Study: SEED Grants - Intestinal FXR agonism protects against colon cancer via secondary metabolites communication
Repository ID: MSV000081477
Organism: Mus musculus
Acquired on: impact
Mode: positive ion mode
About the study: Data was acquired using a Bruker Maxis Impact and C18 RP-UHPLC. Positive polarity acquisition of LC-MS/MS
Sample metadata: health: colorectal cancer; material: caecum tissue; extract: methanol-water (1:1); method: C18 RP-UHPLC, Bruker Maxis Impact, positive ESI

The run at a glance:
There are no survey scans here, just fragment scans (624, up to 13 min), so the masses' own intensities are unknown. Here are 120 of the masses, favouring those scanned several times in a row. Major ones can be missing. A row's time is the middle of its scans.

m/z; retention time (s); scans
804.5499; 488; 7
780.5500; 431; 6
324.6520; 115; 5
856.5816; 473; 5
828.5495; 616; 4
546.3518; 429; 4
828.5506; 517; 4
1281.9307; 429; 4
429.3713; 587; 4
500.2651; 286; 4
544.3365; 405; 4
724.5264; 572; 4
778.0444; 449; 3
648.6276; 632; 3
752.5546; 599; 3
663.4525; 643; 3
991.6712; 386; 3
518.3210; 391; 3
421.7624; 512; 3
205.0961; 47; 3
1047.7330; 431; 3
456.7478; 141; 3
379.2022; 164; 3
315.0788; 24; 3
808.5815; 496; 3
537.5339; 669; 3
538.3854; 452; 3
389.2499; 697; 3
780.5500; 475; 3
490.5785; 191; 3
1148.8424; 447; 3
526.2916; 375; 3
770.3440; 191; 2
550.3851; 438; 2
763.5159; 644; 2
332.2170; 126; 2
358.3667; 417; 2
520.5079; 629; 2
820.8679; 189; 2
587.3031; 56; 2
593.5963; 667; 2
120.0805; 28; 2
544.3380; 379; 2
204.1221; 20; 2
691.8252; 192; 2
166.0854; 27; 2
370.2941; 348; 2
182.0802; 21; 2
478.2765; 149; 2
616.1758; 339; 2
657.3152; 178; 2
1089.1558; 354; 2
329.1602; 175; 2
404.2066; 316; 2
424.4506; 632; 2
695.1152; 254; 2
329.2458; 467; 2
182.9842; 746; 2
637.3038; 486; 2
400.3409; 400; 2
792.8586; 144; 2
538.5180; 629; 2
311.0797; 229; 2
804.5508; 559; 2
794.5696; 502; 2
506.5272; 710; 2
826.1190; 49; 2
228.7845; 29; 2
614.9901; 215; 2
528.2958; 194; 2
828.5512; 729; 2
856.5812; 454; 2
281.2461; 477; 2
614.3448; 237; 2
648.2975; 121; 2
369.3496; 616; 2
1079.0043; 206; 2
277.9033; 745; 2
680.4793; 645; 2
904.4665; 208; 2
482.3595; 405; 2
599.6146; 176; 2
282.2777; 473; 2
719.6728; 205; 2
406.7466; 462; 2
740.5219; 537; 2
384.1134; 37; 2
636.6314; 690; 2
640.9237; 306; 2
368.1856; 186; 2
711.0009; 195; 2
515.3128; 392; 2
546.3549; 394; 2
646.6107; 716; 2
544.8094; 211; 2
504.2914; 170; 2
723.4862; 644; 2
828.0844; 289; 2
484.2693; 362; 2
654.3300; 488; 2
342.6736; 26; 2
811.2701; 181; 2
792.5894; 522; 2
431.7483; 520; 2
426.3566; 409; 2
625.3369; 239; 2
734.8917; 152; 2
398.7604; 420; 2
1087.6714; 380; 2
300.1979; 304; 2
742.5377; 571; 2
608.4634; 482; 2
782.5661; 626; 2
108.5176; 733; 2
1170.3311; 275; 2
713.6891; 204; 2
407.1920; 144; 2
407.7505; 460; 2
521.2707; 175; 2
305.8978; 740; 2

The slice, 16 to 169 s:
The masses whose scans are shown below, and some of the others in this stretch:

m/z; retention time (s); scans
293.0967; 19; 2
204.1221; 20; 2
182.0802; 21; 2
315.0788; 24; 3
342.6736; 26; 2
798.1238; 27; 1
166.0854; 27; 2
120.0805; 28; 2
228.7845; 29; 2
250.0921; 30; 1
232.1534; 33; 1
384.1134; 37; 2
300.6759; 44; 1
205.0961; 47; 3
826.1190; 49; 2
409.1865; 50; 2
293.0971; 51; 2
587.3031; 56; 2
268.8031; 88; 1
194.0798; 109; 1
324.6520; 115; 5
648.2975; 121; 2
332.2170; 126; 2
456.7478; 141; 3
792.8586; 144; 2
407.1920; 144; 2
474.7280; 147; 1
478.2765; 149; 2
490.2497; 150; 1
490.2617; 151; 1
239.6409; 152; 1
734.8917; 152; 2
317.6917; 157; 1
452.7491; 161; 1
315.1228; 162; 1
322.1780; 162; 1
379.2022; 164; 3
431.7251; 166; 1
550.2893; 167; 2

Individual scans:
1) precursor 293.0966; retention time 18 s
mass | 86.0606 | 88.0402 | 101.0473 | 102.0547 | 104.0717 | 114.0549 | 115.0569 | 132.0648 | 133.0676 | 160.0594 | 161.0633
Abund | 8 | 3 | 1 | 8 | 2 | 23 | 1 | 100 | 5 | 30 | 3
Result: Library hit: EDTA; C10H16N2O8; [M+H]+; O=C(O)CN(CCN(CC(=O)O)CC(=O)O)CC(=O)O. Belongs to Organic acids and derivatives > Carboxylic acids and derivatives.
Annotated peaks:
160.0594 C6H10NO4+ (piece *CCN(CC(=O)O)CC(=O)O)
132.0648 C5H10NO3+
114.0549 C5H8NO2+
102.0547 C4H8NO2+
86.0606 C4H8NO+

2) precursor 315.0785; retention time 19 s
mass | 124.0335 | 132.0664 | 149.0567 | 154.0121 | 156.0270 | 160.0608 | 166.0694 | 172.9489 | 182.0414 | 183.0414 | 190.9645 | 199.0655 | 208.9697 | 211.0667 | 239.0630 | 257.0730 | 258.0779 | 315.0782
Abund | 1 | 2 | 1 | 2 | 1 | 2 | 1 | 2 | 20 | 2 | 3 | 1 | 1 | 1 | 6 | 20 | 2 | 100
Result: Elutes with scan 1, and together they fit one molecule, C10H16N2O8, as [M+H]+ there and [M+Na]+ here. [M+Na]+ of C10H16N2O8, probably EDTA, O=C(O)CN(CCN(CC(=O)O)CC(=O)O)CC(=O)O. (p = 0.88). Likely class: Carboxylic acids and derivatives.
Annotated peaks:
315.0782 precursor
257.0730 C8H14N2NaO6+ loss of C2H2O2
239.0630 C8H12N2NaO5+ loss of C2H4O3
182.0414 C6H9NNaO4+
166.0694 C5H12NO5+
160.0608 C6H10NO4+ (piece *CCN(CC(=O)O)CC(=O)O)
156.0270 C4H7NNaO4+
154.0121 C6H4NO4+
149.0567 C7H10NaO2+
Candidates for C10H16N2O8 [M+Na]+, with the chance of each:
EDTA, O=C(O)CN(CCN(CC(=O)O)CC(=O)O)CC(=O)O: 88%
not listed: 12%

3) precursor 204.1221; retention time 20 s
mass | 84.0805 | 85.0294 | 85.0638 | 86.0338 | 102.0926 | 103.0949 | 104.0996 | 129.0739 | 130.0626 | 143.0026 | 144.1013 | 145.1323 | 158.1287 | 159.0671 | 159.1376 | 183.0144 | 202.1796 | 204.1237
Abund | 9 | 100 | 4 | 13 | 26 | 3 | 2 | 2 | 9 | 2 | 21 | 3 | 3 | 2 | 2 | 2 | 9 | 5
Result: Ion formula C9H18NO4+; adduct and structure open. A better scan would help confirm this.

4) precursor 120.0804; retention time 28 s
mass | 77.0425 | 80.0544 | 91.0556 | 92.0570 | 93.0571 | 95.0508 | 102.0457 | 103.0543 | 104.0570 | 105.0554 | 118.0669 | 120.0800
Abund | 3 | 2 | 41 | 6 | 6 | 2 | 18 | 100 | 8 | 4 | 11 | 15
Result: Ion formula C8H10N+; adduct and structure open. (p = 1.00).
Annotated peaks:
120.0800 precursor
103.0543 C8H7+ loss of NH3
102.0457 C8H6+•

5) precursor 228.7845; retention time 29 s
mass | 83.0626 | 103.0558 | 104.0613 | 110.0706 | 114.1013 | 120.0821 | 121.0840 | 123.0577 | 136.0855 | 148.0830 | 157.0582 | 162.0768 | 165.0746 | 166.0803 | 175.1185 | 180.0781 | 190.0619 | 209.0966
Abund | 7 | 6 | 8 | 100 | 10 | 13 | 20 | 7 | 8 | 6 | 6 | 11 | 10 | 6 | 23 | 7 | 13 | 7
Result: Unknown.

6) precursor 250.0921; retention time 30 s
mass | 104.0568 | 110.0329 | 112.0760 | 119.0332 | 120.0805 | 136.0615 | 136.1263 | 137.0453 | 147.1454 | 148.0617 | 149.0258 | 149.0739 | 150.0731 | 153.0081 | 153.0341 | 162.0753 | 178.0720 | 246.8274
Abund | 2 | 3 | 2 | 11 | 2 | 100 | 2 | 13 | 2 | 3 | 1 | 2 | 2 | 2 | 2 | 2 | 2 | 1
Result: Likely formula C10H11N5O3 ([M+H]+, ion C10H12N5O3+). (p = 0.83).
Annotated peaks:
137.0453 C5H5N4O+
136.0615 C5H6N5+
Candidates for C10H11N5O3 [M+H]+, with the chance of each:
Nc1ncnc2c1ncn2C1OC(CO)C=C1O: 10%
Nc1ncnc2c1ncn2C1C=C(O)C(CO)O1 (in silico): 6%
Nc1ncnc2c1ncn2C1OC(CO)C2OC21: 3%
not listed: 81%

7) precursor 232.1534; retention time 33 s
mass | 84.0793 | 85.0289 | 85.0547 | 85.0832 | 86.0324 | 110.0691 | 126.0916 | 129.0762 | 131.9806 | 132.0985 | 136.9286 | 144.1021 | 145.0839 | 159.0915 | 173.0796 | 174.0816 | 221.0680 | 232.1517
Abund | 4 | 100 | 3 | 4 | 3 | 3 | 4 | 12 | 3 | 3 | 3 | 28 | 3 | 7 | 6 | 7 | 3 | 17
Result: CAR 4:0, C11H21NO4, [M+H]+; acylcarnitine by its class-specific fragments. The spectrum gives chain length, not branching or attachment site.
Annotated peaks:
232.1517 precursor
173.0796 C8H13O4+ loss of C3H9N
144.1021 C7H14NO2+ loss of C4H8O2
85.0289 C4H5O2+

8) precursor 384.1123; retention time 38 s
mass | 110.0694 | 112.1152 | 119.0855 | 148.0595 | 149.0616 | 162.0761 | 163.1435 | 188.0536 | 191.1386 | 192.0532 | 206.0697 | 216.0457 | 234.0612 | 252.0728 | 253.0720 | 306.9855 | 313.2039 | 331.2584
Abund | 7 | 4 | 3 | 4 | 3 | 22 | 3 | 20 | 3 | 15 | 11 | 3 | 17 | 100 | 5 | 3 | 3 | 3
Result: [M+H]+ of C14H17N5O8. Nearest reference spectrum S-N6-succinyladenosine, O=C(O)CC(Nc1ncnc2c1ncn2C1OC(CO)C(O)C1O)C(=O)O; the fit is partial, so an isomer is as likely. Compound class: Nucleosides, nucleotides, and analogues > Purine nucleosides.
Annotated peaks:
253.0720 C13H9N4O2+
252.0728 C9H10N5O4+
216.0457 C3H10N3O8+
206.0697 C13H8N3+
192.0532 C9H8N2O3+•
148.0595 C5H10NO4+

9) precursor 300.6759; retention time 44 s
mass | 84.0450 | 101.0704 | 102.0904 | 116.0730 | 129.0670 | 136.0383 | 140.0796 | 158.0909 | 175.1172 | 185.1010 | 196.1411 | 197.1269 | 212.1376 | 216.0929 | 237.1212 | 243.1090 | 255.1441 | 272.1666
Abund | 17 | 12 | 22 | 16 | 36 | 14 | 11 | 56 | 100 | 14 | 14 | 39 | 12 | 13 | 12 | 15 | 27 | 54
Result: Fragments with one fitting formula: 84.0450 C4H6NO+.

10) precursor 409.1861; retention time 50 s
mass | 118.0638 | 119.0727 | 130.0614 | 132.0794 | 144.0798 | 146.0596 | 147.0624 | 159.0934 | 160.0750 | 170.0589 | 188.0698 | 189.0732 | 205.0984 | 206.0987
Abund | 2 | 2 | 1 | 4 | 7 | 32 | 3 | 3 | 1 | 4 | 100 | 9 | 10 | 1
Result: Ion formula C22H25N4O4+; adduct and structure open. (p = 0.99). Likely class: Indoles and derivatives.
Annotated peaks:
188.0698 C11H10NO2+
170.0589 C11H8NO+
146.0596 C9H8NO+
144.0798 C10H10N+

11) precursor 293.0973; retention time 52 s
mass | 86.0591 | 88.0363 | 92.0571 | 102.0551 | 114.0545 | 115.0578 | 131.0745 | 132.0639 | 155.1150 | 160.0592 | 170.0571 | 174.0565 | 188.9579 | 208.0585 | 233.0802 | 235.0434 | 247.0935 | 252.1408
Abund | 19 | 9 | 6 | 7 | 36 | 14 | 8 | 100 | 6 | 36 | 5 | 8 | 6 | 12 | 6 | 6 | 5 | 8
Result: Ion formula C10H17N2O8+; adduct and structure open. A better scan would help confirm this.

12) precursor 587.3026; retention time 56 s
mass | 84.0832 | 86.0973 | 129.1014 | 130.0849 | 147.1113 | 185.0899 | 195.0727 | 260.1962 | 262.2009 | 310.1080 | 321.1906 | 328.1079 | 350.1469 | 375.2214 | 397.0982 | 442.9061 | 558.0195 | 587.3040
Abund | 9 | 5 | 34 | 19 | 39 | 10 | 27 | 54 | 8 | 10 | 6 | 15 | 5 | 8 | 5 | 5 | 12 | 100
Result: Fragments with one fitting formula: 147.1113 C6H15N2O2+.

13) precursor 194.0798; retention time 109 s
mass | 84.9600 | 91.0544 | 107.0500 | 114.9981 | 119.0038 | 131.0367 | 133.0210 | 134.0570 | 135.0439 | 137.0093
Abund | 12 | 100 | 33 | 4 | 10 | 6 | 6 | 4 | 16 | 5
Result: Best ion formula, uncertain: C10H12NO3+. The call may need more than this one scan. (p = 0.54).
Annotated peaks:
135.0439 C8H7O2+ loss of C2H5NO
91.0544 C7H7+

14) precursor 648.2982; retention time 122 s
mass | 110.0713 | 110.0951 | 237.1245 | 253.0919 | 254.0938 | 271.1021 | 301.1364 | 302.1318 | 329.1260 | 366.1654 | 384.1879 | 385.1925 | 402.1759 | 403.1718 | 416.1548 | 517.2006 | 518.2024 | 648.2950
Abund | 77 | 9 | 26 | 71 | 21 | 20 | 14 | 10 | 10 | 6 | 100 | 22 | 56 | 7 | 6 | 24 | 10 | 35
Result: Likely formula C29H41N7O10 ([M+H]+, ion C29H42N7O10+). (p = 0.85). Likely class: Polypeptides.
Annotated peaks:
648.2950 precursor
517.2006 C23H29N6O8+
329.1260 C21H17N2O2+
237.1245 C15H15N3+•
110.0951 C7H12N+
110.0713 C5H8N3+

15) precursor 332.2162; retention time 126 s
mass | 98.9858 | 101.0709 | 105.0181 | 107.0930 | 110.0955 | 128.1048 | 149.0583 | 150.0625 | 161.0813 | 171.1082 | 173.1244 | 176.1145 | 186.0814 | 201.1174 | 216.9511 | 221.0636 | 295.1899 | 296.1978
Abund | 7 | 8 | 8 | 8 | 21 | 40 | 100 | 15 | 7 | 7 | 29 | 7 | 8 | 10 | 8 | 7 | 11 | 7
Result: Best ion formula, uncertain: C15H30N3O5+. The call may need more than this one scan. (p = 0.55).
Annotated peaks:
149.0583 C9H9O2+
110.0955 C7H12N+
105.0181 C3H5O4+
101.0709 C4H9N2O+

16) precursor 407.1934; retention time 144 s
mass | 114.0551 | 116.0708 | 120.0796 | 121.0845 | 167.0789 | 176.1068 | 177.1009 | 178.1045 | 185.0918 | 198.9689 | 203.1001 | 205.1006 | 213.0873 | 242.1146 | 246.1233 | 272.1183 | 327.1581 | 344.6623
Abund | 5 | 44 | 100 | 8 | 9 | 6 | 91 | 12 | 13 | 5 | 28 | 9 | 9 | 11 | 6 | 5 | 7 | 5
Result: Best ion formula, uncertain: C19H27N4O6+. A better scan would help confirm this. (p = 0.72).
Annotated peaks:
272.1183 C18H14N3+
246.1233 C13H16N3O2+
213.0873 C9H13N2O4+
205.1006 C16H13+
185.0918 C8H13N2O3+
177.1009 C10H13N2O+
176.1068 C11H14NO+
120.0796 C8H10N+
116.0708 C5H10NO2+
114.0551 C5H8NO2+
Candidates for C19H26N4O6 [M+H]+, with the chance of each:
NCC(=O)NC(Cc1ccccc1)C(=O)NC(CO)C(=O)N1CCCC1C(=O)O: 22%
NC(Cc1ccccc1)C(=O)NCC(=O)NC(CO)C(=O)N1CCCC1C(=O)O (in silico): 3%
not listed: 75%

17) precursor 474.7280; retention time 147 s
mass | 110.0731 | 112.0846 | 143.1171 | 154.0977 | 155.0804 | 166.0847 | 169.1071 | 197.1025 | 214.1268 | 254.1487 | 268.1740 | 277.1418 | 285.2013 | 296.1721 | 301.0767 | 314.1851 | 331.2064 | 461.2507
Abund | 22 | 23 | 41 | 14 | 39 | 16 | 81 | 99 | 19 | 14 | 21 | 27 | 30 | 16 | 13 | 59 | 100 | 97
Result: Fragments with one fitting formula: 169.1071 C7H13N4O+.

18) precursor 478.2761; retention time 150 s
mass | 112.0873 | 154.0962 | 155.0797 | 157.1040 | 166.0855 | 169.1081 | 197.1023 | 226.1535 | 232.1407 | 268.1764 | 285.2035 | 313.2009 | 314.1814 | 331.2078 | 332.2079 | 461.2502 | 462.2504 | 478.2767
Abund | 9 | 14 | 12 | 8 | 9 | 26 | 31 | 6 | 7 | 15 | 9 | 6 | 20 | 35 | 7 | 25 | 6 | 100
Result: Likely formula C22H35N7O5 ([M+H]+, ion C22H36N7O5+). (p = 0.95). Likely class: Polypeptides.
Annotated peaks:
478.2767 precursor
461.2502 C22H33N6O5+ loss of NH3
332.2079 C17H26N5O2+
331.2078 C13H27N6O4+
314.1814 C13H24N5O4+
268.1764 C12H22N5O2+
226.1535 C11H20N3O2+
197.1023 C8H13N4O2+
169.1081 C7H13N4O+
166.0855 C9H12NO2+
155.0797 C5H9N5O+•
154.0962 C7H12N3O+
112.0873 C5H10N3+
Candidates for C22H35N7O5 [M+H]+, with the chance of each:
CC(C)C(NC(=O)CNC(=O)C(N)CCCNC(=N)N)C(=O)NC(Cc1ccccc1)C(=O)O (in silico): 17%
not listed: 83%

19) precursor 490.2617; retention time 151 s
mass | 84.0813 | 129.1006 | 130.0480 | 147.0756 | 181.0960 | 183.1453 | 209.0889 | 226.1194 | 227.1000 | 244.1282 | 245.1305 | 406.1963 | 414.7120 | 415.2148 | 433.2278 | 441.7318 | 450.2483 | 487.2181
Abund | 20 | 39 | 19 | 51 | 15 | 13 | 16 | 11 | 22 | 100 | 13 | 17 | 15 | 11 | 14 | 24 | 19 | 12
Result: Fragments with one fitting formula: 147.0756 C5H11N2O3+, 84.0813 C5H10N+.

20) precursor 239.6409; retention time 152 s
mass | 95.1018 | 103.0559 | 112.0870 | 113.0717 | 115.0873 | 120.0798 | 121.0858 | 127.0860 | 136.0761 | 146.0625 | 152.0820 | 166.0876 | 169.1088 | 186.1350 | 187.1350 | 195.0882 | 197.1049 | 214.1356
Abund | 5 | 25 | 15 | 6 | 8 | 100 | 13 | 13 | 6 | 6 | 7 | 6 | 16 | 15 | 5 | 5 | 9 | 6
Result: Not annotated.

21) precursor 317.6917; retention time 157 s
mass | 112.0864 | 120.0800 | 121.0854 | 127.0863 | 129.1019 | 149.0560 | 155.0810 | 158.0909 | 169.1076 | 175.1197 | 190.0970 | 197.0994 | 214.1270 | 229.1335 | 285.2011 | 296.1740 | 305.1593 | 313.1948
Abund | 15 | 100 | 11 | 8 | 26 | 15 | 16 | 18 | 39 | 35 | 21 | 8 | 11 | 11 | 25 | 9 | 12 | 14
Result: Unassigned.

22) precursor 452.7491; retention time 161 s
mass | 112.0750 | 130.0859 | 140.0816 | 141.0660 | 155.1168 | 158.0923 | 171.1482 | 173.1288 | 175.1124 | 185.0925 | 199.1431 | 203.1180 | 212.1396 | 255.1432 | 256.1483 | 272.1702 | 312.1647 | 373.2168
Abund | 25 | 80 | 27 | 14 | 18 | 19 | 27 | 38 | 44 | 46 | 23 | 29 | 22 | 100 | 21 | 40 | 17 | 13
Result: Unassigned.

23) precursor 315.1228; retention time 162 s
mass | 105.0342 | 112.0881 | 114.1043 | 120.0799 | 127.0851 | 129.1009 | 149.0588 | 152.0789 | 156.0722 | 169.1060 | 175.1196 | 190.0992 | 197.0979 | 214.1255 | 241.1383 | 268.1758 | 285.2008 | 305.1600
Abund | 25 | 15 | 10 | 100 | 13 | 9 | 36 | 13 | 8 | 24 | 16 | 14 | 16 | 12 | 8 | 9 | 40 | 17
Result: Fragments with one fitting formula: 120.0799 C8H10N+.

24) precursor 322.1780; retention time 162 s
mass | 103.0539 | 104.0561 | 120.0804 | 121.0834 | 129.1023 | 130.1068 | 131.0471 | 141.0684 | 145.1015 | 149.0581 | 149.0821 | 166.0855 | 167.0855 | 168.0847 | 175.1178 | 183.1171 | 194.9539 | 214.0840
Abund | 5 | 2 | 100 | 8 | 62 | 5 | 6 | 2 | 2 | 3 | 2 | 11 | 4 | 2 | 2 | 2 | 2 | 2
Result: Likely formula C16H23N3O4 ([M+H]+, ion C16H24N3O4+). (p = 0.97).
Annotated peaks:
166.0855 C9H12NO2+
129.1023 C6H13N2O+
120.0804 C8H10N+
103.0539 C8H7+

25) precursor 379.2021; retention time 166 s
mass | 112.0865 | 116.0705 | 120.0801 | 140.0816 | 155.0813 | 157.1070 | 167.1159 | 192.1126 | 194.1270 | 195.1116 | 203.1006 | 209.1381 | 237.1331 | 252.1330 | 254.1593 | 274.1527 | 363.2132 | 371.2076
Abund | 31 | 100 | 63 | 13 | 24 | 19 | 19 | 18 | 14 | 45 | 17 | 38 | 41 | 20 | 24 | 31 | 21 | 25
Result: Fragments with one fitting formula: 157.1070 C6H13N4O+, 120.0801 C8H10N+, 116.0705 C5H10NO2+.

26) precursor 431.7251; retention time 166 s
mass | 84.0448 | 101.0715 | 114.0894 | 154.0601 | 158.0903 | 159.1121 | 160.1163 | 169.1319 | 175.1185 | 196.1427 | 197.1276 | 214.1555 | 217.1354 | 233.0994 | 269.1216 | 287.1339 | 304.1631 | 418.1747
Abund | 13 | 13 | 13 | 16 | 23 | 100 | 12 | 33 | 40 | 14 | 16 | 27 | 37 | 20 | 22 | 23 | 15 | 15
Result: Fragments with one fitting formula: 154.0601 C6H8N3O2+, 101.0715 C4H9N2O+, 84.0448 C4H6NO+.

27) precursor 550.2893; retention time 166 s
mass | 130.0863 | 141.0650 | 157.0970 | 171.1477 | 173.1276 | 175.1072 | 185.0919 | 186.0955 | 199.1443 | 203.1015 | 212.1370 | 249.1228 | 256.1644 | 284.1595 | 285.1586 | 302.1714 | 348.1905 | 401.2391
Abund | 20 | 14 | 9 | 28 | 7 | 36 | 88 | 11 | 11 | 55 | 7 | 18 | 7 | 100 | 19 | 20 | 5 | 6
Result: Ion formula C23H44N5O8S+; adduct and structure open. (p = 0.98). Likely class: Carboxylic acids and derivatives.
Annotated peaks:
284.1595 C13H22N3O4+
256.1644 C12H22N3O3+
249.1228 C13H17N2O3+
203.1015 C8H15N2O4+
199.1443 C10H19N2O2+
185.0919 C8H13N2O3+
175.1072 C7H15N2O3+
173.1276 C8H17N2O2+
171.1477 C9H19N2O+
157.0970 C7H13N2O2+
141.0650 C6H9N2O2+
130.0863 C6H12NO2+

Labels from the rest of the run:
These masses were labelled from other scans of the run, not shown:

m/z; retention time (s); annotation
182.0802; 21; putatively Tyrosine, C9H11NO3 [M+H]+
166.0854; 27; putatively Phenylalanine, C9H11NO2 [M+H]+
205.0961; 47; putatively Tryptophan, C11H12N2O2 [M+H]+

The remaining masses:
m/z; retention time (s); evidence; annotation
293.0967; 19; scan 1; putatively EDTA, C10H16N2O8 [M+H]+, usually a lab contaminant
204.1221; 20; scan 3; probably C9H18NO4+
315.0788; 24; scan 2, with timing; probably [M+Na]+ of the molecule that gives 293.0967 (putatively EDTA), usually a lab contaminant
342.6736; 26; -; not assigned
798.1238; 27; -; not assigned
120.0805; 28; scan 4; C8H10N+
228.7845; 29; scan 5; not assigned
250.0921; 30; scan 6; probably C10H11N5O3 [M+H]+
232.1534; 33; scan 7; CAR 4:0, C11H21NO4 [M+H]+
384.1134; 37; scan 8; tentatively S-N6-succinyladenosine or an isomer, C14H17N5O8 [M+H]+
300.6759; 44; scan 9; not assigned
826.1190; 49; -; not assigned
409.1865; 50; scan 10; C22H25N4O4+
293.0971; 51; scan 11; probably C10H17N2O8+
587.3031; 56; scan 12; not assigned
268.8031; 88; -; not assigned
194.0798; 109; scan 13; tentatively C10H12NO3+
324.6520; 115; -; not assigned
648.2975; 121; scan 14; probably C29H41N7O10 [M+H]+
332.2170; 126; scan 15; tentatively C15H30N3O5+
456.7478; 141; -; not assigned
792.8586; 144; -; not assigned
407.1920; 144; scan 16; tentatively C19H27N4O6+
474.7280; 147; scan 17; not assigned
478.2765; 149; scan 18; probably C22H35N7O5 [M+H]+
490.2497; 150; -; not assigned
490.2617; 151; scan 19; not assigned
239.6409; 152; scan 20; not assigned
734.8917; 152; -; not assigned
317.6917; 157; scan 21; not assigned
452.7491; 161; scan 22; not assigned
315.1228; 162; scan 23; not assigned
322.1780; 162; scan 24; probably C16H23N3O4 [M+H]+
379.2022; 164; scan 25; not assigned
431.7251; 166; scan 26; not assigned
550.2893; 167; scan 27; C23H44N5O8S+

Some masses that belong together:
- At 19 s, 2 masses probably come from one molecule, putatively EDTA (C10H16N2O8), usually a lab contaminant: 293.0967 [M+H]+ and 315.0788 [M+Na]+.